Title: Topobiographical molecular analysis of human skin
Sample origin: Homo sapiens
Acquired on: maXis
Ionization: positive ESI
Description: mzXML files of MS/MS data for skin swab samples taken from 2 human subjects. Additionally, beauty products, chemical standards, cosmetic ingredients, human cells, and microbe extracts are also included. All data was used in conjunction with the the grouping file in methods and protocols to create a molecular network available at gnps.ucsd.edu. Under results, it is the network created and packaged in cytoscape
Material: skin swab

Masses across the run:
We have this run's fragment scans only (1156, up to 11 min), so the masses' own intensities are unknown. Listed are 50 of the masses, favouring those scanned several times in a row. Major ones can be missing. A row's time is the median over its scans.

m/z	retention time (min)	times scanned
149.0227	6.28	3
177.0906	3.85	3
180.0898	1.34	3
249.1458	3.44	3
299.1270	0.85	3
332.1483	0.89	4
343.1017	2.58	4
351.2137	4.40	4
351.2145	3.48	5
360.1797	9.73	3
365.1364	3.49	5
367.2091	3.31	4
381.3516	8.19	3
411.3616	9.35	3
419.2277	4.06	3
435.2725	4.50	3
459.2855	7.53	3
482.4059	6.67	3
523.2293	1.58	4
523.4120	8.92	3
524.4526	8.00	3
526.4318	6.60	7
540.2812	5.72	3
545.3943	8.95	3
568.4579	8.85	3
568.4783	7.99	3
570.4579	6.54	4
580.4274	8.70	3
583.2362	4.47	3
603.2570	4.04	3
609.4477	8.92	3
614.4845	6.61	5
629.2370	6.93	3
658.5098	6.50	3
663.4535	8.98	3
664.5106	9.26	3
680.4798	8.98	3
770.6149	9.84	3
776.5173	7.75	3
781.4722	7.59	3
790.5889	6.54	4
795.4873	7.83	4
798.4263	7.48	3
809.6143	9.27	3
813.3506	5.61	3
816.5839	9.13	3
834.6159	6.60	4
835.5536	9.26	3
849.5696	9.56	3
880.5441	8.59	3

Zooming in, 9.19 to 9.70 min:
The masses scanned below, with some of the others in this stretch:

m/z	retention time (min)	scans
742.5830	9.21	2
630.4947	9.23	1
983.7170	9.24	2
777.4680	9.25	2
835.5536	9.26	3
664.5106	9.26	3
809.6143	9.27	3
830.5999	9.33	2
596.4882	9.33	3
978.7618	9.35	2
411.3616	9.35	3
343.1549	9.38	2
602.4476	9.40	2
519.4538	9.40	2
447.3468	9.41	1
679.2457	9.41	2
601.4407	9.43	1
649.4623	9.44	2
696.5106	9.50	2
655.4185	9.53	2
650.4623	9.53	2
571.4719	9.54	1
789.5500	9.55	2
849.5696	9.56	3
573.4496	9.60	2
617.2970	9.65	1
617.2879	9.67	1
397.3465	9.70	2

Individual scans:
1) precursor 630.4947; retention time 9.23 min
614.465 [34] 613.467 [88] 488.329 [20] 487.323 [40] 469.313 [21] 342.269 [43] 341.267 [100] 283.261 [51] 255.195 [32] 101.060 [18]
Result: Composition C35H68NO8+; not identified further. (p = 0.93).
Fragment ions:
- m/z 614.465 C34H64NO8+ (loss of CH4)
- m/z 613.467 C35H65O8+ (loss of NH3)
- m/z 487.323 C26H47O8+ (loss of C9H21N)
- m/z 341.267 C20H37O4+
- m/z 283.261 C18H35O2+
- m/z 255.195 C15H27O3+
- m/z 101.060 C5H9O2+

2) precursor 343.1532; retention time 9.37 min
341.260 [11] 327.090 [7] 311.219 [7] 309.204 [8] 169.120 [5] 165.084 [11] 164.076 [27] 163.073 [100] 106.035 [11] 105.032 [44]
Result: Tentatively Di(propylene glycol) dibenzoate, CC(COCC(C)OC(=O)c1ccccc1)OC(=O)c1ccccc1 or a related isomer (C20H22O5, [M+H]+). This scan alone may not settle the call. (p = 0.68).
Fragment ions:
- m/z 169.120 C10H17O2+ (loss of C10H6O3)
- m/z 163.073 C10H11O2+ (loss of C10H12O3)
- m/z 105.032 C7H5O+
Possible structures for C20H22O5 [M+H]+ (probability):
- Di(propylene glycol) dibenzoate, CC(COCC(C)OC(=O)c1ccccc1)OC(=O)c1ccccc1, p=46%
- 3-(3-benzoyloxypropoxy)propyl benzoate, O=C(OCCCOCCCOC(=O)c1ccccc1)c1ccccc1, p=10%
- 2-(2-benzoyloxypropoxy)propyl benzoate, CC(COC(=O)c1ccccc1)OCC(C)OC(=O)c1ccccc1, p=8%
- none of these, p=36%

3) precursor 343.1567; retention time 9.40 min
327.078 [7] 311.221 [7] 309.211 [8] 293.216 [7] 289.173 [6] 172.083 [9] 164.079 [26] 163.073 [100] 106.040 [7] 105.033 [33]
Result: [M+H]+ of C20H22O5; probably Di(propylene glycol) dibenzoate, CC(COCC(C)OC(=O)c1ccccc1)OC(=O)c1ccccc1 or a near isomer. This scan alone may not settle the call. (p = 0.70).
Fragment ions:
- m/z 163.073 C10H11O2+ (loss of C10H12O3)
- m/z 105.033 C7H5O+
Possible structures for C20H22O5 [M+H]+ (probability):
- Di(propylene glycol) dibenzoate, CC(COCC(C)OC(=O)c1ccccc1)OC(=O)c1ccccc1, p=46%
- 3-(3-benzoyloxypropoxy)propyl benzoate, O=C(OCCCOCCCOC(=O)c1ccccc1)c1ccccc1, p=10%
- 2-(2-benzoyloxypropoxy)propyl benzoate, CC(COC(=O)c1ccccc1)OCC(C)OC(=O)c1ccccc1, p=8%
- none of these, p=36%

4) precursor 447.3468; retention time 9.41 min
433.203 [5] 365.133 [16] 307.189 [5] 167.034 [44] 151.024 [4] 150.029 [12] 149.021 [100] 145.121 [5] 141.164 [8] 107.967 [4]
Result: C28H47O4+; most likely C28H46O4 as [M+H]+. No structure assigned. (p = 0.87).
Fragment ions:
- m/z 307.189 C18H27O4+ (loss of C10H20)
- m/z 167.034 C8H7O4+
- m/z 149.021 C8H5O3+
- m/z 145.121 C8H17O2+
- m/z 141.164 C10H21+
Possible structures for C28H46O4 [M+H]+ (probability):
- bis(3-ethyl-2-methylheptan-2-yl) benzene-1,2-dicarboxylate, CCCCC(CC)C(C)(C)OC(=O)c1ccccc1C(=O)OC(C)(C)C(CC)CCCC, p=7%
- bis(2-propylheptyl) benzene-1,2-dicarboxylate, CCCCCC(CCC)COC(=O)c1ccccc1C(=O)OCC(CCC)CCCCC, p=6%
- CC(CCC(=O)OC(C)(C)C)C1CCC2C3C(O)CC4CC(=O)CCC4(C)C3CCC12C, p=5%
- none of these, p=82%

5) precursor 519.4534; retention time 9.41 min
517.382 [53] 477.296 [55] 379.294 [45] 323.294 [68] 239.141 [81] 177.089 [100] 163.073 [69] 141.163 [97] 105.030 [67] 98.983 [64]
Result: Ion formula probably C30H64O4P+. Much of the strong signal is not assigned to this ion.

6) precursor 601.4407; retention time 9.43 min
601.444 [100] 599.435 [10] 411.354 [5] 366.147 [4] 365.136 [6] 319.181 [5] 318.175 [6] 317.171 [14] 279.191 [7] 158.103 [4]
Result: C35H62NaO6+; most likely C35H62O6 as [M+Na]+. No structure assigned. Another ion of the same compound would help confirm this. (p = 0.76).
Fragment ions:
- m/z 601.444 C35H62NaO6+ precursor
- m/z 411.354 C27H48NaO+ (loss of C8H14O5)

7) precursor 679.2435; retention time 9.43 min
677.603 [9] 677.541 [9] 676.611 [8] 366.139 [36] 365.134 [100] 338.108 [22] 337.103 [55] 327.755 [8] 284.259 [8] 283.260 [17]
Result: Ion formula probably C35H35N8O5S+. (p = 0.57).
Possible structures for C35H34N8O5S [M+H]+ (probability):
- [C-]#[N+]C(=Cc1cc2c(s1)-c1ccc(N(C)CCOC(=O)NCc3ccc(COc4nc(N)nc5nc[nH]c45)cc3)cc1C2(C)C)C(=O)OC, p=20%
- COC(=O)C(C#N)=Cc1cc2c(s1)-c1ccc(N(C)CCOC(=O)NCc3ccc(COc4nc(N)nc5nc[nH]c45)cc3)cc1C2(C)C, p=10%
- none of these, p=70%

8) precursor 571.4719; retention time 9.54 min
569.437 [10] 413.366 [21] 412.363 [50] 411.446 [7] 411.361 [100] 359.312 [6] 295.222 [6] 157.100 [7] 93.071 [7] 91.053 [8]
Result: Ion formula probably C37H63O4+.
Fragment ions:
- m/z 411.361 C29H47O+ (loss of C8H16O3)
- m/z 359.312 C21H43O4+
- m/z 295.222 C18H31O3+
- m/z 157.100 C12H13+
- m/z 93.071 C7H9+
- m/z 91.053 C7H7+

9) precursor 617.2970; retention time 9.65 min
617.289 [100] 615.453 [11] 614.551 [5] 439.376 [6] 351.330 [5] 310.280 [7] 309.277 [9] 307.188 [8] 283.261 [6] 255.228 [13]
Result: Ion formula probably C31H46NaO11+. Another ion of the same compound would help confirm this.

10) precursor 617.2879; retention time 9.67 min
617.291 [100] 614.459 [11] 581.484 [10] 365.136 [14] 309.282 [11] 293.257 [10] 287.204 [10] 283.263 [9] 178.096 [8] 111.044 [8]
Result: Ion formula probably C31H46NaO11+. Another ion of the same compound would help confirm this.

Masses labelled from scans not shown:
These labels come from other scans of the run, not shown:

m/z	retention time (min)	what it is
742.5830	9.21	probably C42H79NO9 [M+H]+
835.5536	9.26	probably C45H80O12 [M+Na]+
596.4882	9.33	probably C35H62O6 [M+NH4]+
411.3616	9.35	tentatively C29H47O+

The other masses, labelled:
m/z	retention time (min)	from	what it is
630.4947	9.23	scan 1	C35H68NO8+
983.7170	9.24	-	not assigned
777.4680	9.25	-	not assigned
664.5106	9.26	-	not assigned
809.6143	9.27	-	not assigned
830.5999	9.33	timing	probably [M+NH4]+ of the molecule that gives 835.5536 (C45H80O12)
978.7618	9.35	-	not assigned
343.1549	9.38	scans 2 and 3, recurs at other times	likely Di(propylene glycol) dibenzoate or an isomer, C20H22O5 [M+H]+, usually a lab contaminant (perhaps background, or a peak's tail)
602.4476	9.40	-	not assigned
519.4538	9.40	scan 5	tentatively C30H64O4P+ (the spectrum may be mixed)
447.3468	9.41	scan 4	probably C28H46O4 [M+H]+
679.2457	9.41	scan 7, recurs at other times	tentatively C35H35N8O5S+ (perhaps background, or a peak's tail)
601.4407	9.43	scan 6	probably C35H62O6 [M+Na]+
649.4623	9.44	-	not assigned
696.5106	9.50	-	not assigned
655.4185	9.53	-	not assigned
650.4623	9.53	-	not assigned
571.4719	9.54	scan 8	tentatively C37H63O4+
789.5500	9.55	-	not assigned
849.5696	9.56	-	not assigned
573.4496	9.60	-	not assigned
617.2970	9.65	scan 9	tentatively C31H46NaO11+
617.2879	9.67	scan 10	tentatively C31H46NaO11+
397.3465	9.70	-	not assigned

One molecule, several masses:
- At 9.26 min, 2 masses probably come from one molecule, C45H80O12: 835.5536 [M+Na]+ and 830.5999 [M+NH4]+.